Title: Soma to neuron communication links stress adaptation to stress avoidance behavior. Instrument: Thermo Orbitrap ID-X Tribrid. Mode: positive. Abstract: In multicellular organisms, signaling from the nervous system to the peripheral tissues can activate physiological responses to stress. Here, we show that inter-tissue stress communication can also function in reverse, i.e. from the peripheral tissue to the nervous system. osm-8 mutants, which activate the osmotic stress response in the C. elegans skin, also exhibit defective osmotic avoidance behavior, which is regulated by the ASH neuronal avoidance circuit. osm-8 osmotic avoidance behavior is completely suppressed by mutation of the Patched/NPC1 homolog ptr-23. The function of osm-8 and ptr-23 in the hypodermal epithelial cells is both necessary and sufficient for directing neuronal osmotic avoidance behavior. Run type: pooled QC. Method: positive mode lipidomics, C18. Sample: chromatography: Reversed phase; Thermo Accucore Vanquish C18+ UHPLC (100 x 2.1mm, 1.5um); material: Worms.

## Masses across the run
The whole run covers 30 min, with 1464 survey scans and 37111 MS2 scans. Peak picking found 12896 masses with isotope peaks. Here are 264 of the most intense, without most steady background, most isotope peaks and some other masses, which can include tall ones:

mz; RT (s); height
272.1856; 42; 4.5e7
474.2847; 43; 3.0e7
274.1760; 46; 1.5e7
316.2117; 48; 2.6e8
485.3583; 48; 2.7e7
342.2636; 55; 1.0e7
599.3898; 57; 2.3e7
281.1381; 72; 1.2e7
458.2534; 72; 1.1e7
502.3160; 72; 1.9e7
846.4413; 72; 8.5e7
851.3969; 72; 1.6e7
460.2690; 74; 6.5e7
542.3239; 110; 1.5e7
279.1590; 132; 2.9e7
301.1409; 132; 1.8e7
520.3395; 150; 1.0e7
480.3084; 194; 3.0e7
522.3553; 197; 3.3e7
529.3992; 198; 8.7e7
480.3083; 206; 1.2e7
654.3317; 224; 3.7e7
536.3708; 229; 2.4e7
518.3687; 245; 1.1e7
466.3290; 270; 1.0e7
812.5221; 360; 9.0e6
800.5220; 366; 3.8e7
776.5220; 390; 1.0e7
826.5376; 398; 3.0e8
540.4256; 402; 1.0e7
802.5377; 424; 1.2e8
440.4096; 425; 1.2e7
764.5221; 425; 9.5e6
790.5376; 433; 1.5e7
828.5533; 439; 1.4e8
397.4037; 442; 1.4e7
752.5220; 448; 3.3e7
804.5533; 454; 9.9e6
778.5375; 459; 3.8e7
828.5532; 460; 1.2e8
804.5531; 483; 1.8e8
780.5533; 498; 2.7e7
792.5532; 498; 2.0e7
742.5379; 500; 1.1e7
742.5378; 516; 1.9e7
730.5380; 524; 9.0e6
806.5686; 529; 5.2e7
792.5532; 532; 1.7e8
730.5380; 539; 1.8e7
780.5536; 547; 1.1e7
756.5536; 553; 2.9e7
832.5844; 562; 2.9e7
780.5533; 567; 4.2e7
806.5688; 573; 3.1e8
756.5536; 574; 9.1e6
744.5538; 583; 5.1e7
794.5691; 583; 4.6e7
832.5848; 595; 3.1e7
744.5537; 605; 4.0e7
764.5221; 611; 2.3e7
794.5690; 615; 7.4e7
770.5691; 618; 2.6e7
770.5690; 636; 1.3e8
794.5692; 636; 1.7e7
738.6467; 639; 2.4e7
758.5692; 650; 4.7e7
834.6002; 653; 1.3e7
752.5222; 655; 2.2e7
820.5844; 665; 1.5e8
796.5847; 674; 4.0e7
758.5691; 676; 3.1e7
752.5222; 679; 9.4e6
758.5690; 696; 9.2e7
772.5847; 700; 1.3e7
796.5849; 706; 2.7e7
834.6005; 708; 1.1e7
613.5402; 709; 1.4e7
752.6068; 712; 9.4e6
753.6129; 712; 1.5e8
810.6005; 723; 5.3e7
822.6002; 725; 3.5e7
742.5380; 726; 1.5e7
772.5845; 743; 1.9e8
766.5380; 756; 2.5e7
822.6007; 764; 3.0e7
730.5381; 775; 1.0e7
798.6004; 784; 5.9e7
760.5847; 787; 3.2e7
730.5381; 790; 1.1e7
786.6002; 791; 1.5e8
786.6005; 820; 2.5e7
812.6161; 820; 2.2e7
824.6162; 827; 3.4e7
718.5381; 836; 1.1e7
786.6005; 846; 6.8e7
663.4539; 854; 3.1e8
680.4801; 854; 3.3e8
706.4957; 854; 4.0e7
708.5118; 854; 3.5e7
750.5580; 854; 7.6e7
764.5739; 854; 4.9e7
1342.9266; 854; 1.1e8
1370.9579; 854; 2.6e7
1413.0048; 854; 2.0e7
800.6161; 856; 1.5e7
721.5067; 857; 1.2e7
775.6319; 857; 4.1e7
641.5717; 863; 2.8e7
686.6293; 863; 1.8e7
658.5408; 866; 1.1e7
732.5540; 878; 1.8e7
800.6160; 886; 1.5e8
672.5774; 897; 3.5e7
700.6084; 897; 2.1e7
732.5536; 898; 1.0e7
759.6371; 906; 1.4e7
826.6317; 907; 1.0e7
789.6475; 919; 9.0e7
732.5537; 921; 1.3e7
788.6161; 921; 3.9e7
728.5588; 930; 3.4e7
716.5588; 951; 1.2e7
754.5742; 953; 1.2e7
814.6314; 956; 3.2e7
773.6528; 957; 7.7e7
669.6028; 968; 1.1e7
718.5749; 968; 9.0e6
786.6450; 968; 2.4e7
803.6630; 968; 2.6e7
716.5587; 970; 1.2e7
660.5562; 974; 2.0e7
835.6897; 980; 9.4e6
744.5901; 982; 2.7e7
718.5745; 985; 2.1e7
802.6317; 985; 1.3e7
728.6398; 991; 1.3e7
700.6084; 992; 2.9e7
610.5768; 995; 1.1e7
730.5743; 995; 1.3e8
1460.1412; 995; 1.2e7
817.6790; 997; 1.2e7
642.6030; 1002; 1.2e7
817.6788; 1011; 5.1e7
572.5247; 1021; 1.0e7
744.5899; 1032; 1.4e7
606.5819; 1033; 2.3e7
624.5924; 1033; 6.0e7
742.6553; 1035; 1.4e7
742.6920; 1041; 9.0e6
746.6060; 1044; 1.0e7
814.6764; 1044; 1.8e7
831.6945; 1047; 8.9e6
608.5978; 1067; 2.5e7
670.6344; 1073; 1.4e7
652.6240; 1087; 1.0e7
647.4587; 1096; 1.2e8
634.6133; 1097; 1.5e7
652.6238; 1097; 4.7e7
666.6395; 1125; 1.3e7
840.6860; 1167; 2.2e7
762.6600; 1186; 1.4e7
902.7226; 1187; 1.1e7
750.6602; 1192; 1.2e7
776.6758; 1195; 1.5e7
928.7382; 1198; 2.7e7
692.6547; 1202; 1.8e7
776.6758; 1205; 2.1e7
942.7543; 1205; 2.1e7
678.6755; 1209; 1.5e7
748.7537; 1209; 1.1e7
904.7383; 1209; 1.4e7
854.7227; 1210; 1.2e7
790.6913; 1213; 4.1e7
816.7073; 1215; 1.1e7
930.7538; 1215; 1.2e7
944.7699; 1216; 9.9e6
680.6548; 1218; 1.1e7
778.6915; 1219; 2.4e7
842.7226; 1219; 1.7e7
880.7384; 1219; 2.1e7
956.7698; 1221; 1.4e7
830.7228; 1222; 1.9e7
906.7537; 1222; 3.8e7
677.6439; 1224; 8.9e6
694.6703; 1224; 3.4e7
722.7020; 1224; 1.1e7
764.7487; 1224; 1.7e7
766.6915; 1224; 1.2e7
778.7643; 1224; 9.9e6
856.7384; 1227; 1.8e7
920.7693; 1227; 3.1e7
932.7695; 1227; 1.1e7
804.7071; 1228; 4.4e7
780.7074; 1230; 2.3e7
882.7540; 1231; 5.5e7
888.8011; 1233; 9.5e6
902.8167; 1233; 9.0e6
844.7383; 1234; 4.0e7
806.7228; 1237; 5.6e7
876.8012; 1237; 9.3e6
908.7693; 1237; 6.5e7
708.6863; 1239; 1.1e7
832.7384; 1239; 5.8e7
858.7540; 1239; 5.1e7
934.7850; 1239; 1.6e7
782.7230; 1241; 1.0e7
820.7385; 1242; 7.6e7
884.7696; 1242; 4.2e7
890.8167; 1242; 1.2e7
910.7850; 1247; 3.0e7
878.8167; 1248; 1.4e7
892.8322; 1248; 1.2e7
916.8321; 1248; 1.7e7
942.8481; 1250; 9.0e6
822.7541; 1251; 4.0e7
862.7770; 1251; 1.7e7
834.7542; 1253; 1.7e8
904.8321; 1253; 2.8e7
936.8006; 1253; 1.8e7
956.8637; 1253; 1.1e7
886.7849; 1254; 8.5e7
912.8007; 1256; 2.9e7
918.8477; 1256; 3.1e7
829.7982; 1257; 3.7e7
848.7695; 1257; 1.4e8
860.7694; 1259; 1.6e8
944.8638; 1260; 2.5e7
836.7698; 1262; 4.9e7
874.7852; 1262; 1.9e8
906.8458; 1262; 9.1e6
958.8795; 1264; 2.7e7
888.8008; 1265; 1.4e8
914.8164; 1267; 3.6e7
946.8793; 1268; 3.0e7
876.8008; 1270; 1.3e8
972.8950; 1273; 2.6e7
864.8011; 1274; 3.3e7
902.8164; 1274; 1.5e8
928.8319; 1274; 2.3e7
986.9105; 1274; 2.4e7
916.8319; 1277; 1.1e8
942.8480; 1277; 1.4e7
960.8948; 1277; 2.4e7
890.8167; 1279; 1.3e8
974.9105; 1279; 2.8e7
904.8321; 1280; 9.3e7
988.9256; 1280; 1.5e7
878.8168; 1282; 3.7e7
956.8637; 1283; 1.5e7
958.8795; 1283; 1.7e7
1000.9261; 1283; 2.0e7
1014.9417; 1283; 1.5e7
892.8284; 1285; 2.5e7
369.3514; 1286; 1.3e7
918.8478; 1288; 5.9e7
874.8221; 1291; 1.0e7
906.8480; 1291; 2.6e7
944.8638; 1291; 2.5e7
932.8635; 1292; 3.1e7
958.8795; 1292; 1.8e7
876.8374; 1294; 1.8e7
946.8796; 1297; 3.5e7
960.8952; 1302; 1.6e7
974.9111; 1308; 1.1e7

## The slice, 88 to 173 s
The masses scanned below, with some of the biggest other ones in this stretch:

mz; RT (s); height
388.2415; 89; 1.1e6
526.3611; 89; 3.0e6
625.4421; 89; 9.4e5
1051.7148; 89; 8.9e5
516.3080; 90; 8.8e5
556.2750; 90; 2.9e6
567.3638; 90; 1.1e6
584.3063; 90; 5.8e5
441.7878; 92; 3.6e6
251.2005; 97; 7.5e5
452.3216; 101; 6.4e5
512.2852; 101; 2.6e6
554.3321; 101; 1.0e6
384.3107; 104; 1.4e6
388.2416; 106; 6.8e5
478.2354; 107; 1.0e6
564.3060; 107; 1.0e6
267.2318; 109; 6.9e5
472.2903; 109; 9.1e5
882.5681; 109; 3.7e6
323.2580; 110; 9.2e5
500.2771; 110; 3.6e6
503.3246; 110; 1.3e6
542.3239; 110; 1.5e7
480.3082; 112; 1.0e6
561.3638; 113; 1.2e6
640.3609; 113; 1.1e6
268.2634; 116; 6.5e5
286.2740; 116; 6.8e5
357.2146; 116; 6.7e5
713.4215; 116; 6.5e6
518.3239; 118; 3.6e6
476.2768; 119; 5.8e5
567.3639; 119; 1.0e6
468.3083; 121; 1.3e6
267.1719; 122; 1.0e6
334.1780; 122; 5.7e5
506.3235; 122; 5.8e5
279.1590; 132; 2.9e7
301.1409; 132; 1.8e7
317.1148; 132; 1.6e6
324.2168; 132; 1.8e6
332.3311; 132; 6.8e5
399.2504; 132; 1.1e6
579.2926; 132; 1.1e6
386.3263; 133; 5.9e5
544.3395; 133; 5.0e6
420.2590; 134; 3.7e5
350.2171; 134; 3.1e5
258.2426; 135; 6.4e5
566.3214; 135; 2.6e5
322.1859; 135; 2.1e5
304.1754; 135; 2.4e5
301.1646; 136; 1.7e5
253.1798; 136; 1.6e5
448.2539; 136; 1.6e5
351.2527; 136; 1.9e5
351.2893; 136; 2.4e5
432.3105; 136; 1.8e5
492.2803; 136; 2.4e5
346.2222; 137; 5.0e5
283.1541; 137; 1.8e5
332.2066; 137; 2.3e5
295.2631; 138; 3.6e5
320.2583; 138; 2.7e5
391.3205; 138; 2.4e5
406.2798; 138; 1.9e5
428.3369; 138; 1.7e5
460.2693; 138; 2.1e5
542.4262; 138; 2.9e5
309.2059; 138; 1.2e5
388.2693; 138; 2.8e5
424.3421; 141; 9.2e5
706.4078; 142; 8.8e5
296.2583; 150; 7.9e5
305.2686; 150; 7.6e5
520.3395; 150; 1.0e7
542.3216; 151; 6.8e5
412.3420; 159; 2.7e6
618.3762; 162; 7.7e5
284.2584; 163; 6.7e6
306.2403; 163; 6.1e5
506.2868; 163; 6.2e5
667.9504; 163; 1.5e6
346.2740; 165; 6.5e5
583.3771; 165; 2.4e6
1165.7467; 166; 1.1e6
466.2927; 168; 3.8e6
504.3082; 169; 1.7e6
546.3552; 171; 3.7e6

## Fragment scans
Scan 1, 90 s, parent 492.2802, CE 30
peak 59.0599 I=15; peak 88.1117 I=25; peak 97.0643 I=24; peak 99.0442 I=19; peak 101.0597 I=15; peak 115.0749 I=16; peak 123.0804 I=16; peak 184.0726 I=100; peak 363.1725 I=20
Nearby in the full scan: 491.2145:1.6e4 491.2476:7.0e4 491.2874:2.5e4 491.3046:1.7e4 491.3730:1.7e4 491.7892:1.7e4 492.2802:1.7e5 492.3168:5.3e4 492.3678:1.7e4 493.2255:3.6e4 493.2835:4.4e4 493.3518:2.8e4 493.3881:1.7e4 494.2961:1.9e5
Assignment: Low-mass fragments fit 123.0804 C8H11O+, 115.0749 C6H11O2+, 101.0597 C5H9O2+, 99.0442 C5H7O2+, 97.0643 C6H9O+, 88.1117 C5H14N+, 59.0599 C2H7N2+.

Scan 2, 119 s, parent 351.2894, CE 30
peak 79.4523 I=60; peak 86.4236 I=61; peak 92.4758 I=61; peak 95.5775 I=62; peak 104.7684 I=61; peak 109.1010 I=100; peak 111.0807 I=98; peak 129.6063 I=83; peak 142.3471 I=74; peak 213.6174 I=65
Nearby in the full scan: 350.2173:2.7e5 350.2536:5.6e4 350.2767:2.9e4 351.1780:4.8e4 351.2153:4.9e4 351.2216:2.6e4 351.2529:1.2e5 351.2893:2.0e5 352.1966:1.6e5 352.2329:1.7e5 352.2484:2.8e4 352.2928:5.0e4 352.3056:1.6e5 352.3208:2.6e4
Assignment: The ion is C22H39O3+. A better scan would help confirm this. Much of the strong signal is not assigned to this ion. The spectrum may be mixed.

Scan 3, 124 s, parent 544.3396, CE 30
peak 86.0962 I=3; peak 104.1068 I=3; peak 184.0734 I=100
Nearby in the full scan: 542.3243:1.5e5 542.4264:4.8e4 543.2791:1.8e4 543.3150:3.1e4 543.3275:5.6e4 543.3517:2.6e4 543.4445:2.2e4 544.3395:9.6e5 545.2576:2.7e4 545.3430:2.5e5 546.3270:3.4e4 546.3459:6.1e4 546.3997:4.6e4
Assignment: [M+H]+ of LPC 20:4, C28H50NO7P (rule-based lipid annotation).
Assigned peaks:
184.0734 = C5H15NO4P+

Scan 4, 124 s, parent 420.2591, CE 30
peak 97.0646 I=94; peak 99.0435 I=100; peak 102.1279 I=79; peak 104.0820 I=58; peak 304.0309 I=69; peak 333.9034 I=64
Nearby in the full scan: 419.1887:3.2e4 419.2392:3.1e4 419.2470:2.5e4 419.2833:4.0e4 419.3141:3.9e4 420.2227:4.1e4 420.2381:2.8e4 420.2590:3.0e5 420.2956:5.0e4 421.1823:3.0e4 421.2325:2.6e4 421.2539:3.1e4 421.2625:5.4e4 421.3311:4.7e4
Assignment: The ion is C20H38NO8+. A better scan would help confirm this. Estimated probability 0.90.
Assigned peaks:
99.0435 = C5H7O2+
97.0646 = C6H9O+

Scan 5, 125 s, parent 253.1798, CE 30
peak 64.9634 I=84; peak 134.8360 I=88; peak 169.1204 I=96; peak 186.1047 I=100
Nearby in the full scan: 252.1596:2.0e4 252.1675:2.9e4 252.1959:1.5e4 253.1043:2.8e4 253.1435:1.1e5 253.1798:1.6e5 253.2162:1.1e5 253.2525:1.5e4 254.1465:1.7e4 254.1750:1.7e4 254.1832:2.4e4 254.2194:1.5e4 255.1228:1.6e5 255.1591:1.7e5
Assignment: Tentative composition C15H25O3+. A better scan would help confirm this. Much of the strong signal is not assigned to this ion. The spectrum may be mixed.

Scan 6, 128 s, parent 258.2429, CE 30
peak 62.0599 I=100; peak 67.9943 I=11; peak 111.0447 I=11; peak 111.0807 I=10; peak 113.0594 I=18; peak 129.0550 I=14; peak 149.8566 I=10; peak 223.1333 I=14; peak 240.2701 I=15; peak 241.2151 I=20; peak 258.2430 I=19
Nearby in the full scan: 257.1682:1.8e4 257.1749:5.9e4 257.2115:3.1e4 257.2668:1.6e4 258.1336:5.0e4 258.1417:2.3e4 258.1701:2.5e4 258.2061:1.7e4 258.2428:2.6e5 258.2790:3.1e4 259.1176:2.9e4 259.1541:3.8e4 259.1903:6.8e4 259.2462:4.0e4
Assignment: N-acylethanolamine; NAE 13:0; C15H31NO2; [M+H]+. The spectrum gives chain length, not branching or attachment site.
Assigned peaks:
258.2430 = C15H32NO2+ (precursor)
241.2151 = C15H29O2+ loss of NH3
113.0594 = C6H9O2+
111.0807 = C7H11O+
62.0599 = C2H8NO+

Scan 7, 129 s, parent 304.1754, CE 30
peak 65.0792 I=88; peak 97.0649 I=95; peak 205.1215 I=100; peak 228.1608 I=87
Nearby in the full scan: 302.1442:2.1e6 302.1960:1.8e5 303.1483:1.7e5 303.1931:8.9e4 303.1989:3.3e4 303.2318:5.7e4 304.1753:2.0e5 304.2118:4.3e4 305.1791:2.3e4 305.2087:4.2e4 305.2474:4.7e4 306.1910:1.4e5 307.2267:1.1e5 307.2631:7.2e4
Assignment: [M+NH4]+ of C14H22O6; best candidate, uncertain: C=C(C)C(=O)OCCOCCOCCOC(=O)C(=C)C. A better scan would help confirm this. Estimated probability 0.51.
Assigned peaks:
205.1215 = C13H17O2+
97.0649 = C6H9O+
Candidates for C14H22O6 [M+NH4]+, with the chance of each:
C=C(C)C(=O)OCCOCCOCCOC(=O)C(=C)C (0.51)
not listed (0.49)

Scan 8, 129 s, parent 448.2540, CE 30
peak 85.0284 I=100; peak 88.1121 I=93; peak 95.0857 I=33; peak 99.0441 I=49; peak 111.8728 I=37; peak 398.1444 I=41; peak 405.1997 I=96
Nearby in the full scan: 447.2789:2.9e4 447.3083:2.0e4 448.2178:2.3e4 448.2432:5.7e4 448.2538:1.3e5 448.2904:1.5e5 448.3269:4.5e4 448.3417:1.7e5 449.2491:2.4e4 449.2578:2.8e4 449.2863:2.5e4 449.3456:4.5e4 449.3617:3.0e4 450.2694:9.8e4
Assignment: The ion is C21H38NO9+. A better scan would help confirm this. Estimated probability 0.96. The spectrum may be mixed.
Assigned peaks:
405.1997 = C18H31NO9+•
99.0441 = C5H7O2+
95.0857 = C7H11+
88.1121 = C5H14N+
85.0284 = C4H5O2+

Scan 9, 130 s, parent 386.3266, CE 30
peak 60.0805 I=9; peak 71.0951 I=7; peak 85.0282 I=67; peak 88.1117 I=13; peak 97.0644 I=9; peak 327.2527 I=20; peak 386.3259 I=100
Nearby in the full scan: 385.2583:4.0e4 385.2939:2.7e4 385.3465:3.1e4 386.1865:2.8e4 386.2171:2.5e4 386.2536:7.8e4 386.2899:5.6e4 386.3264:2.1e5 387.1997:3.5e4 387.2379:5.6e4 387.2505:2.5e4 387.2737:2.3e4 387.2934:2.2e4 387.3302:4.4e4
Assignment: acylcarnitine; CAR 15:0; C22H43NO4; [M+H]+. Branching and the place of the chain on the backbone are not determined.
Assigned peaks:
386.3259 = C22H44NO4+ (precursor)
327.2527 = C19H35O4+ loss of C3H9N
97.0644 = C6H9O+
88.1117 = C5H14N+
85.0282 = C4H5O2+
60.0805 = C3H10N+

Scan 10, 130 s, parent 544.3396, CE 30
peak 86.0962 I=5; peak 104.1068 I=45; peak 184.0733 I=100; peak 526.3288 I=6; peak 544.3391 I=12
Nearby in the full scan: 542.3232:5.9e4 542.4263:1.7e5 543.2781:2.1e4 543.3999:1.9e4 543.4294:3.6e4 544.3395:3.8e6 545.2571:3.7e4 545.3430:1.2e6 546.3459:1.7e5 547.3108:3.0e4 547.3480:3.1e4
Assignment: lysophosphatidylcholine; LPC 20:4; C28H50NO7P; [M+H]+. The chain is known only by its carbons and double bonds.
Assigned peaks:
544.3391 = C28H51NO7P+ (precursor)
526.3288 = C28H49NO6P+ loss of H2O
184.0733 = C5H15NO4P+
104.1068 = C5H14NO+
86.0962 = C5H12N+

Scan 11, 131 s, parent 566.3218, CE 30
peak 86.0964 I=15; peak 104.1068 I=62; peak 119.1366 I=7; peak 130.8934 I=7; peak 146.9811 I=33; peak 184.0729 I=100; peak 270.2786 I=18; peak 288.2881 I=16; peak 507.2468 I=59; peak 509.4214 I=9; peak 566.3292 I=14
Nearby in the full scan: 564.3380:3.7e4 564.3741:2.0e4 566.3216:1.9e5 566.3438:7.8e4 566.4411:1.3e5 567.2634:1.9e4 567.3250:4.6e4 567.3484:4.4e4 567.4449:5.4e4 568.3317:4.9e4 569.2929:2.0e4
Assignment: The ion is C28H50NNaO7P+. Estimated probability 0.98. Class: Glycerophospholipids.
Assigned peaks:
507.2468 = C25H41NaO7P+ loss of C3H9N
270.2786 = C17H36NO+
146.9811 = C2H5NaO4P+
104.1068 = C5H14NO+
86.0964 = C5H12N+

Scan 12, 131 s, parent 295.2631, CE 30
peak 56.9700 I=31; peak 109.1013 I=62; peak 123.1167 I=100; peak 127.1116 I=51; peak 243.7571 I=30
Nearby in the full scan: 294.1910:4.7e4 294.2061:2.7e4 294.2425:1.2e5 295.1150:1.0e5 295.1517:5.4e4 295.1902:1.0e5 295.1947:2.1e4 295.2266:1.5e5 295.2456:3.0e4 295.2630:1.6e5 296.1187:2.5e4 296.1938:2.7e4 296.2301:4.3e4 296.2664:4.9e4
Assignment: The ion is C19H35O2+. Estimated probability 0.94.
Assigned peaks:
127.1116 = C8H15O+
123.1167 = C9H15+
109.1013 = C8H13+
Candidates for C19H34O2 [M+H]+, with the chance of each:
2-non-8-enyl-3-[[(2S,3R)-3-pentyloxiran-2-yl]methyl]oxirane, C=CCCCCCCCC1OC1CC1OC1CCCCC (0.18)
methyl (2E,4E,6S)-4,6-dimethylhexadeca-2,4-dienoate, CCCCCCCCCCC(C)C=C(C)C=CC(=O)OC (0.06)
CCCC(=O)OCC=C(C)CCC=C(C)CCCC(C)C (in silico) (0.03)
not listed (0.73)

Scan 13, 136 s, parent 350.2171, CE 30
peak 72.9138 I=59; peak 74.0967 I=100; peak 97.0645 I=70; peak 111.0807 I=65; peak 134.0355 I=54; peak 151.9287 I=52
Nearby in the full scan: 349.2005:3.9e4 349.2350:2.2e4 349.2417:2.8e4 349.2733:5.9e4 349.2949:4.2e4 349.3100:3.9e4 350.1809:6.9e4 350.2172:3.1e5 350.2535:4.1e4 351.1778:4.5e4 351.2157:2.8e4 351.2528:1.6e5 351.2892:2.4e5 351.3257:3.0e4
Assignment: The ion is C16H32NO7+. A better scan would help confirm this. Estimated probability 0.93.
Assigned peaks:
134.0355 = C8H6O2+•
111.0807 = C7H11O+
97.0645 = C6H9O+
74.0967 = C4H12N+

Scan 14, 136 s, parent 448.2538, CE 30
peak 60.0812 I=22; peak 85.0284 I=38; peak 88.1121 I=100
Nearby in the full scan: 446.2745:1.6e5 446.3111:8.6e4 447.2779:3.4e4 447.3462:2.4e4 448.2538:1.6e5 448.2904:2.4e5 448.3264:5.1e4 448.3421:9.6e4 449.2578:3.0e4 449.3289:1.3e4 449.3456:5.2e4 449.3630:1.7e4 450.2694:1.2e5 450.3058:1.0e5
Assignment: The ion is C21H38NO9+. A better scan would help confirm this. Estimated probability 0.96. The spectrum may be mixed.
Assigned peaks:
88.1121 = C5H14N+
85.0284 = C4H5O2+
60.0812 = C3H10N+

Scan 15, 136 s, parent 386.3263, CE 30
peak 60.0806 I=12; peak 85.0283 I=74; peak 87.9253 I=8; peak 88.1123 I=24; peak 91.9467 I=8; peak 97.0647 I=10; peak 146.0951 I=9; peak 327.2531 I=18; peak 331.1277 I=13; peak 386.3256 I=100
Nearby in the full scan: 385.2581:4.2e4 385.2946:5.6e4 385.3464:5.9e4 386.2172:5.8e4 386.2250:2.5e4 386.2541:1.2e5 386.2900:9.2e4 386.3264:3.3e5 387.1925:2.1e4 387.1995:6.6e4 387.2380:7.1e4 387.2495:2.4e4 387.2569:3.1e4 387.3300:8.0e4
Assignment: The ion is C22H44NO4+. Estimated probability 1.00. Class: Fatty Acyls.
Assigned peaks:
386.3256 = C22H44NO4+ (precursor)
327.2531 = C19H35O4+ loss of C3H9N
97.0647 = C6H9O+
88.1123 = C5H14N+
85.0283 = C4H5O2+
60.0806 = C3H10N+

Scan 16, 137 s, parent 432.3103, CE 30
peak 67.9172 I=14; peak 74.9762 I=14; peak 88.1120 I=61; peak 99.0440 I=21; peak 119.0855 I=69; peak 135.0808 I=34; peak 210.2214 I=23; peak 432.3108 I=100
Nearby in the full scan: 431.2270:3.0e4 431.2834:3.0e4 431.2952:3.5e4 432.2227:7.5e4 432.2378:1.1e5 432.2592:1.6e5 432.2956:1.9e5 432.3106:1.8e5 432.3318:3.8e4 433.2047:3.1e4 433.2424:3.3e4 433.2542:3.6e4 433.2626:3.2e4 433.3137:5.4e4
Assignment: Tentative composition C26H42NO4+. Estimated probability 0.54. The spectrum may be mixed.
Assigned peaks:
432.3108 = C26H42NO4+ (precursor)
210.2214 = C14H28N+
135.0808 = C9H11O+
119.0855 = C9H11+
99.0440 = C5H7O2+
88.1120 = C5H14N+

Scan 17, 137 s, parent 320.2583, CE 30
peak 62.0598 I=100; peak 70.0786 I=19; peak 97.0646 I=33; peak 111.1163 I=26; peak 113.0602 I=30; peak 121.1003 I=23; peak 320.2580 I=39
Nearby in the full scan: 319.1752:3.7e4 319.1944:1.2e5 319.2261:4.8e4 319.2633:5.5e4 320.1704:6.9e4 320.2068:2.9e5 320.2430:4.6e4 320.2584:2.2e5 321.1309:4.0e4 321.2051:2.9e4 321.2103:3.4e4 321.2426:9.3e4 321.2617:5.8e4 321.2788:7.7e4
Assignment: The ion is C20H34NO2+. Estimated probability 0.98. The spectrum may be mixed.
Assigned peaks:
320.2580 = C20H34NO2+ (precursor)
121.1003 = C9H13+
113.0602 = C6H9O2+
111.1163 = C8H15+
97.0646 = C6H9O+
62.0598 = C2H8NO+

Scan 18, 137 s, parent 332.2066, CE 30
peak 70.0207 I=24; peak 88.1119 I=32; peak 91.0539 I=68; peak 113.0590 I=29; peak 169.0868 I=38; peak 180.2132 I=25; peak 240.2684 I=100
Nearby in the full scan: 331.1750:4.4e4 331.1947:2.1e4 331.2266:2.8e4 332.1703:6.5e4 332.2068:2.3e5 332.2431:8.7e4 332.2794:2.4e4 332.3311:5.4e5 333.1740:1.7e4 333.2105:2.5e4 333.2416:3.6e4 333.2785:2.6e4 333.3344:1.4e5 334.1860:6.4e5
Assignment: Tentative composition C16H30NO6+. A better scan would help confirm this. The spectrum may be mixed.

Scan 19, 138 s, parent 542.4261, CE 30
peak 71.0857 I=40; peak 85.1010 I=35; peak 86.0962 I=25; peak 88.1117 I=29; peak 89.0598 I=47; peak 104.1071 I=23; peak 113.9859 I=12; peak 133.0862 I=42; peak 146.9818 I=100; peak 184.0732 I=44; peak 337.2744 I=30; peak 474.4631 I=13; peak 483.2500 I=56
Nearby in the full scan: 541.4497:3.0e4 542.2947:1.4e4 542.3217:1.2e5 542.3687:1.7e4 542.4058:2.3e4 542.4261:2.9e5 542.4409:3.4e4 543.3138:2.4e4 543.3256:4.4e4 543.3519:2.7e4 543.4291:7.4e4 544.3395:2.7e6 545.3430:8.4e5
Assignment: Low-mass fragments fit 104.1071 C5H14NO+, 89.0598 C4H9O2+, 88.1117 C5H14N+, 86.0962 C5H12N+, 85.1010 C6H13+, 71.0857 C5H11+. Commonly read as 104.1071 (choline), 89.0598 (polyethylene glycol unit), though other structures fit.

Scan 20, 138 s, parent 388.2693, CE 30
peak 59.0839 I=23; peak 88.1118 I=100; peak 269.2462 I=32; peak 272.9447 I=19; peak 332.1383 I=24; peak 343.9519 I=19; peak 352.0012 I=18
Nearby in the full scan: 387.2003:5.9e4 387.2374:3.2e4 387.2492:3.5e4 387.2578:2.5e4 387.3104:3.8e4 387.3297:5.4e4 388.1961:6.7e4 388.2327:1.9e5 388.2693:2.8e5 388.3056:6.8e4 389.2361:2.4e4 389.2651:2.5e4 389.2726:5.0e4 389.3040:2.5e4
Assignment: Tentative composition C20H38NO6+. Estimated probability 0.78. The spectrum may be mixed.
Assigned peaks:
269.2462 = C17H33O2+
88.1118 = C5H14N+
Candidates for C20H34O6 [M+NH4]+, with the chance of each:
TXB2, CCCCCC(O)C=CC1OC(O)CC(O)C1CC=CCCCC(=O)O (0.10)
not listed (0.90)

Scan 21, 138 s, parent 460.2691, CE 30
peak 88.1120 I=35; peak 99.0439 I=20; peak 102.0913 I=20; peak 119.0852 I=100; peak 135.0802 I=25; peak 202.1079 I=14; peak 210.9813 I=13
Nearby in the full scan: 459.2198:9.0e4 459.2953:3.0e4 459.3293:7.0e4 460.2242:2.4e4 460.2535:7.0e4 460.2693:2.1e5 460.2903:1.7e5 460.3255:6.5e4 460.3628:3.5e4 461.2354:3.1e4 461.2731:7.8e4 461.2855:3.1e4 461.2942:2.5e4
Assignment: Tentative composition C26H38NO6+. A better scan would help confirm this. Estimated probability 0.85. The spectrum may be mixed.
Assigned peaks:
202.1079 = C9H16NO4+
135.0802 = C9H11O+
119.0852 = C9H11+
102.0913 = C5H12NO+
99.0439 = C5H7O2+
88.1120 = C5H14N+

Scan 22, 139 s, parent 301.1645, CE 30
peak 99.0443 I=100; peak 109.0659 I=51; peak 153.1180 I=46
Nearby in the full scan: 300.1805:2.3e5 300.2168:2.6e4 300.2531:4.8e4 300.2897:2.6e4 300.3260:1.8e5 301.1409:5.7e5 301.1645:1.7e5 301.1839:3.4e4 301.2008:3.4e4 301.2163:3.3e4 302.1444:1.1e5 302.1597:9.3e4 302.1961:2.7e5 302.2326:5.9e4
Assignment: Tentative composition C15H25O6+. Another ion of the same compound would help confirm this. Estimated probability 0.85. The spectrum may be mixed.
Assigned peaks:
99.0443 = C5H7O2+

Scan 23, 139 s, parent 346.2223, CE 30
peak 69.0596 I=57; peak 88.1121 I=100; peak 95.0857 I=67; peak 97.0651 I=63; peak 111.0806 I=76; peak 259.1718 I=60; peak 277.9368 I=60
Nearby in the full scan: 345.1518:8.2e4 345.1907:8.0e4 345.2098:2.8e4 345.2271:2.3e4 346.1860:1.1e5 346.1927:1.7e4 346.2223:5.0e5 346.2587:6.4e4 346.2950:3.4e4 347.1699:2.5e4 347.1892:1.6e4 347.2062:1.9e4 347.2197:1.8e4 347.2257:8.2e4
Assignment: Tentative composition C17H32NO6+. Estimated probability 0.69.
Assigned peaks:
111.0806 = C7H11O+
97.0651 = C6H9O+
95.0857 = C7H11+
88.1121 = C5H14N+

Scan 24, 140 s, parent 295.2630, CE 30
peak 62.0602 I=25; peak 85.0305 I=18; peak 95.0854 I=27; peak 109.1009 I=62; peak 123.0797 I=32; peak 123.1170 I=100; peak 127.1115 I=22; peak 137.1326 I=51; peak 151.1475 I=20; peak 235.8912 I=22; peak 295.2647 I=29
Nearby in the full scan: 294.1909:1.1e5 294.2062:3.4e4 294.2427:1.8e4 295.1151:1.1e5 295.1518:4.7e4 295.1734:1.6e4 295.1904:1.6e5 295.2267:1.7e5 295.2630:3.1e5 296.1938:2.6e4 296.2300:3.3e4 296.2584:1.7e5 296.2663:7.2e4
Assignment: The ion is C19H35O2+. Estimated probability 0.99.
Assigned peaks:
295.2647 = C19H35O2+ (precursor)
151.1475 = C11H19+
137.1326 = C10H17+
127.1115 = C8H15O+
123.1170 = C9H15+
123.0797 = C8H11O+
109.1009 = C8H13+
95.0854 = C7H11+

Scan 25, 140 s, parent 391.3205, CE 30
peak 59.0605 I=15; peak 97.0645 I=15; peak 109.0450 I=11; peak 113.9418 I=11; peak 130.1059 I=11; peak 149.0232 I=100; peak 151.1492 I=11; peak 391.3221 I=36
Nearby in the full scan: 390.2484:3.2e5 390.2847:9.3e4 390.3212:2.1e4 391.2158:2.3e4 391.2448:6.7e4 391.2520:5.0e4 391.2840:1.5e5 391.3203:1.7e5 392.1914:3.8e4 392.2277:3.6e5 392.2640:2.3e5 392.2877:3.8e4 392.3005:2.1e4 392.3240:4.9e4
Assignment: The ion is C25H43O3+. A better scan would help confirm this. The spectrum may be mixed.

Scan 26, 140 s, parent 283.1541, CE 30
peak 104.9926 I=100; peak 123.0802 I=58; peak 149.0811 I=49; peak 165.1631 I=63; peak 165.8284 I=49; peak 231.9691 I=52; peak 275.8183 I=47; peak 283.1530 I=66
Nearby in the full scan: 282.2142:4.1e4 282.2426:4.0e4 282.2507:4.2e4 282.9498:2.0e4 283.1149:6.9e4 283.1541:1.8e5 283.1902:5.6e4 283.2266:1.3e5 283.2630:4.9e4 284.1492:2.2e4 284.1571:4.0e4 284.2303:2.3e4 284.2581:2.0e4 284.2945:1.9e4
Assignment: The ion is C15H23O5+. A better scan would help confirm this. Much of the strong signal is not assigned to this ion. The spectrum may be mixed.

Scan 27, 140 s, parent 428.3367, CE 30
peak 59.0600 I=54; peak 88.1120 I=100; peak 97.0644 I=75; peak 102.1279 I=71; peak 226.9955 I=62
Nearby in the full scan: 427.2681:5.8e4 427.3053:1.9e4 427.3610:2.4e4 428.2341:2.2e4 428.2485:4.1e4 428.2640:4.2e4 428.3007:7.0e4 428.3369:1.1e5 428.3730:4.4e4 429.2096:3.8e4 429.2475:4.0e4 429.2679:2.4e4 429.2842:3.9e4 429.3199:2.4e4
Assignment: Tentative composition C24H46NO5+. A better scan would help confirm this. Estimated probability 0.82. The spectrum may be mixed.
Assigned peaks:
102.1279 = C6H16N+
97.0644 = C6H9O+
88.1120 = C5H14N+

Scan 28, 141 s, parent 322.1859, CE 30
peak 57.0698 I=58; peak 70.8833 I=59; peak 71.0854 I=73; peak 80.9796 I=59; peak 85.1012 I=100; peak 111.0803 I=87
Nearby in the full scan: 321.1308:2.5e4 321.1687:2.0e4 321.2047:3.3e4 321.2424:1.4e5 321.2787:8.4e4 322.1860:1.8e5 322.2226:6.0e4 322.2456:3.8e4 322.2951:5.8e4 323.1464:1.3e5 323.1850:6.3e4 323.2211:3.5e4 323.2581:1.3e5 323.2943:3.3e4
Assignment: Tentative composition C14H28NO7+. Another ion of the same compound would help confirm this. Estimated probability 0.78.
Assigned peaks:
111.0803 = C7H11O+
85.1012 = C6H13+
71.0854 = C5H11+
57.0698 = C4H9+

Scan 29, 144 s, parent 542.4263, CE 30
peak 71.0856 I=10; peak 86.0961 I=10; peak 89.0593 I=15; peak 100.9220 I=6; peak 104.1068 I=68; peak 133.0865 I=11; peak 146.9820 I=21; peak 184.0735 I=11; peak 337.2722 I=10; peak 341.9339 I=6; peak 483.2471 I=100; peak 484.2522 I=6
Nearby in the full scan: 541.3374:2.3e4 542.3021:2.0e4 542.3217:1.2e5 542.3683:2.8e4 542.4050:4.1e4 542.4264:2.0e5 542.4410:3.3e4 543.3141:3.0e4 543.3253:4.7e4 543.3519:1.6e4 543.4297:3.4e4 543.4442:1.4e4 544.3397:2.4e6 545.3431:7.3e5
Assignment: The ion is C27H60NO9+. A better scan would help confirm this. Much of the strong signal is not assigned to this ion. The spectrum may be mixed.

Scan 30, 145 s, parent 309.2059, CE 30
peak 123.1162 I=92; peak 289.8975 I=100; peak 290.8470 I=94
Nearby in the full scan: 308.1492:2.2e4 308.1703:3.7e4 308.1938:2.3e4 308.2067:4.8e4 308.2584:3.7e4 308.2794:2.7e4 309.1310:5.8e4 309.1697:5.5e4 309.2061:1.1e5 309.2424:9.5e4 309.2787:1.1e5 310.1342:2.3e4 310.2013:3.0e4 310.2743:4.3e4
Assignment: Tentative composition C18H29O4+. A better scan would help confirm this. The spectrum may be mixed.

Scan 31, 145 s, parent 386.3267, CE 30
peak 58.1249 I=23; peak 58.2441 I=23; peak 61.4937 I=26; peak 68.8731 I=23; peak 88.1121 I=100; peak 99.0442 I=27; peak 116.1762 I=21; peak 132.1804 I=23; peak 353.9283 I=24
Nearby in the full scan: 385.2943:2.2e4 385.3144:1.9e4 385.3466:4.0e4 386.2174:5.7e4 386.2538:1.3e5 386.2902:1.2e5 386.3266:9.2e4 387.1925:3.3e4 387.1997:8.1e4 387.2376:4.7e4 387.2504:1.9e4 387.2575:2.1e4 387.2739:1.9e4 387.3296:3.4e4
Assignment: The ion is C22H44NO4+. A better scan would help confirm this. Much of the strong signal is not assigned to this ion. The spectrum may be mixed.

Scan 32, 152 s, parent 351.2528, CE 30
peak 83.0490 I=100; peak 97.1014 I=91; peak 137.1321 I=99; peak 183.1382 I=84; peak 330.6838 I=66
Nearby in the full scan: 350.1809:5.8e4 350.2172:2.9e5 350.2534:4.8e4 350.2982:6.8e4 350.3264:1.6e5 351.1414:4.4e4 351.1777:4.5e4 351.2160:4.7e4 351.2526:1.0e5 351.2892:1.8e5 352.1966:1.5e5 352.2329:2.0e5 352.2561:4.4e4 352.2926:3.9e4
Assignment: The ion is C21H35O4+. Estimated probability 0.95.
Assigned peaks:
183.1382 = C11H19O2+
137.1321 = C10H17+
97.1014 = C7H13+
83.0490 = C5H7O+

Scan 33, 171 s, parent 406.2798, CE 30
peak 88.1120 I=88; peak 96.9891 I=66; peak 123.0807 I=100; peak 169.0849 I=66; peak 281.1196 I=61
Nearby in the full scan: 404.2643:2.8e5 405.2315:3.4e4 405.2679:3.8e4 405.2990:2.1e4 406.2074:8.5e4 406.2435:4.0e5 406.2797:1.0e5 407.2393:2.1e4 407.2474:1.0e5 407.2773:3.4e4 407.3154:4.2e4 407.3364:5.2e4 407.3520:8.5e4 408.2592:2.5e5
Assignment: Tentative composition C20H40NO7+. A better scan would help confirm this. Estimated probability 0.83. The spectrum may be mixed.
Assigned peaks:
169.0849 = C9H13O3+
123.0807 = C8H11O+
88.1120 = C5H14N+

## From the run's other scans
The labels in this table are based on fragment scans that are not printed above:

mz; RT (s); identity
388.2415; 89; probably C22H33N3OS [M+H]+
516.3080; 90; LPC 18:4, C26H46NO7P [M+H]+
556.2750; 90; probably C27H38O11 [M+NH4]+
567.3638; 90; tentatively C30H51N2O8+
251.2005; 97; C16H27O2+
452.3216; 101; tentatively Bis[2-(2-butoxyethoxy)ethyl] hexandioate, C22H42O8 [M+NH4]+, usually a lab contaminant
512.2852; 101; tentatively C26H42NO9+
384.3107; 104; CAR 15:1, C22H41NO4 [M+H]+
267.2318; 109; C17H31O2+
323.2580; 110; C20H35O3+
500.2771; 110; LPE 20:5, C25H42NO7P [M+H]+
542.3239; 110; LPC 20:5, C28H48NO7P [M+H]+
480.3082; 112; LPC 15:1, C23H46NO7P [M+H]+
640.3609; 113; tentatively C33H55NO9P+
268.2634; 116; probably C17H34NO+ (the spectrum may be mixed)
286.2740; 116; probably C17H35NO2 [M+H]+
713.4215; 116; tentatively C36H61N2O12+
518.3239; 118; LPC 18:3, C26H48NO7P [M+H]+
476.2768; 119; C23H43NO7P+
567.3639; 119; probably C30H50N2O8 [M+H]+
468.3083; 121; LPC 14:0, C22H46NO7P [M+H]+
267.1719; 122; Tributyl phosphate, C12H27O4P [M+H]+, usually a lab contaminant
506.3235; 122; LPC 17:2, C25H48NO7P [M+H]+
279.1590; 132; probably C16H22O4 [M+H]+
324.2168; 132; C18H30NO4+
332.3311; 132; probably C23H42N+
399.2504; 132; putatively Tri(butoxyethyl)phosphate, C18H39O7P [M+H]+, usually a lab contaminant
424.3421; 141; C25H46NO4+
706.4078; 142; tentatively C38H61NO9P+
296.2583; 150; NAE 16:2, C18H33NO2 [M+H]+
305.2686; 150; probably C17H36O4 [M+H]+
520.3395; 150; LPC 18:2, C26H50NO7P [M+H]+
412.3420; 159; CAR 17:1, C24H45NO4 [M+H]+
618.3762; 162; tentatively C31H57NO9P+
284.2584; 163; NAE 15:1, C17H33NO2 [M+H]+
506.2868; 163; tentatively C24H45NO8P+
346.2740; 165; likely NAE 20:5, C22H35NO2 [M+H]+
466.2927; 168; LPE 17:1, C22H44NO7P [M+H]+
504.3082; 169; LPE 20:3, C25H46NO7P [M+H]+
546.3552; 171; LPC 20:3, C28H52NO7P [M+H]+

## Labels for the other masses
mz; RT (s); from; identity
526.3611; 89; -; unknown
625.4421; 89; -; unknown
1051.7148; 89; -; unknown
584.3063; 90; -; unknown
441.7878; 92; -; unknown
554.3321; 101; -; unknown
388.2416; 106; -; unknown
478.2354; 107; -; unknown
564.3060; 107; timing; probably [M+Na]+ of the molecule that gives 542.3239 (LPC 20:5)
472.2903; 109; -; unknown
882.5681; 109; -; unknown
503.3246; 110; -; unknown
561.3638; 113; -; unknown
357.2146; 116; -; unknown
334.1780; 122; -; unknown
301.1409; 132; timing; probably [M+Na]+ of the molecule that gives 279.1590 (C16H22O4)
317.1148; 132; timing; probably [M+K]+ of the molecule that gives 279.1590 (C16H22O4)
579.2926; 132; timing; probably [2M+Na]+ of the molecule that gives 279.1590 (C16H22O4)
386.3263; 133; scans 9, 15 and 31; CAR 15:0, C22H43NO4 [M+H]+
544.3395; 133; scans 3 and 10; LPC 20:4, C28H50NO7P [M+H]+
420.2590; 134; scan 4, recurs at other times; probably C20H38NO8+ (perhaps background, or a peak's tail)
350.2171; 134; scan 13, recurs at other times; probably C16H32NO7+ (perhaps background, or a peak's tail)
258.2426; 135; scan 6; NAE 13:0, C15H31NO2 [M+H]+
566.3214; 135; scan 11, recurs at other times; C28H50NNaO7P+ (perhaps background, or a peak's tail)
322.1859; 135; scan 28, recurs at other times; tentatively C14H28NO7+ (perhaps background, or a peak's tail)
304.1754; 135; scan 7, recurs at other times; tentatively C=C(C)C(=O)OCCOCCOCCOC(=O)C(=C)C, C14H22O6 [M+NH4]+, usually a lab contaminant (perhaps background, or a peak's tail)
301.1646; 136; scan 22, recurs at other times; tentatively C15H25O6+ (the spectrum may be mixed) (perhaps background, or a peak's tail)
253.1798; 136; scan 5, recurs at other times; tentatively C15H25O3+ (the spectrum may be mixed) (perhaps background, or a peak's tail)
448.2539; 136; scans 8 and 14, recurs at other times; probably C21H38NO9+ (the spectrum may be mixed) (perhaps background, or a peak's tail)
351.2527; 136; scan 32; C21H35O4+
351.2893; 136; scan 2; probably C22H39O3+ (the spectrum may be mixed)
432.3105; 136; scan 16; tentatively C26H42NO4+ (the spectrum may be mixed)
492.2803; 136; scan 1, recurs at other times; unknown (perhaps background, or a peak's tail)
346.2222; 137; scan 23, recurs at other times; tentatively C17H32NO6+ (perhaps background, or a peak's tail)
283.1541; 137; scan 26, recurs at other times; probably C15H23O5+ (the spectrum may be mixed) (perhaps background, or a peak's tail)
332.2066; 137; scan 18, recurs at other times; tentatively C16H30NO6+ (the spectrum may be mixed) (perhaps background, or a peak's tail)
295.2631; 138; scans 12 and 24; C19H35O2+
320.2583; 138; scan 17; C20H34NO2+ (the spectrum may be mixed)
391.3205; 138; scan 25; probably C25H43O3+ (the spectrum may be mixed)
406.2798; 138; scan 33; tentatively C20H40NO7+ (the spectrum may be mixed)
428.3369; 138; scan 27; tentatively C24H46NO5+ (the spectrum may be mixed)
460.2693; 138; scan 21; tentatively C26H38NO6+ (the spectrum may be mixed)
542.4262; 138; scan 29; probably C27H60NO9+ (the spectrum may be mixed)
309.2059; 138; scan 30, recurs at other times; tentatively C18H29O4+ (the spectrum may be mixed) (perhaps background, or a peak's tail)
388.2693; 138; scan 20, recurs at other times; tentatively C20H38NO6+ (the spectrum may be mixed) (perhaps background, or a peak's tail)
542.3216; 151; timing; probably [M+Na]+ of the molecule that gives 520.3395 (LPC 18:2)
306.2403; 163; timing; probably [M+Na]+ of the molecule that gives 284.2584 (NAE 15:1)
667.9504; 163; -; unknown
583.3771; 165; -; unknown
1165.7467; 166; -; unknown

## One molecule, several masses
- At 110 s, 2 masses probably come from one molecule, LPC 20:5 (C28H48NO7P): 542.3239 [M+H]+ and 564.3060 [M+Na]+.
- At 132 s, 4 masses probably come from one molecule, C16H22O4: 279.1590 [M+H]+, 301.1409 [M+Na]+, 317.1148 [M+K]+ and 579.2926 [2M+Na]+.
- At 150 s, 2 masses probably come from one molecule, LPC 18:2 (C26H50NO7P): 520.3395 [M+H]+ and 542.3216 [M+Na]+.
- At 163 s, 2 masses probably come from one molecule, NAE 15:1 (C17H33NO2): 284.2584 [M+H]+ and 306.2403 [M+Na]+.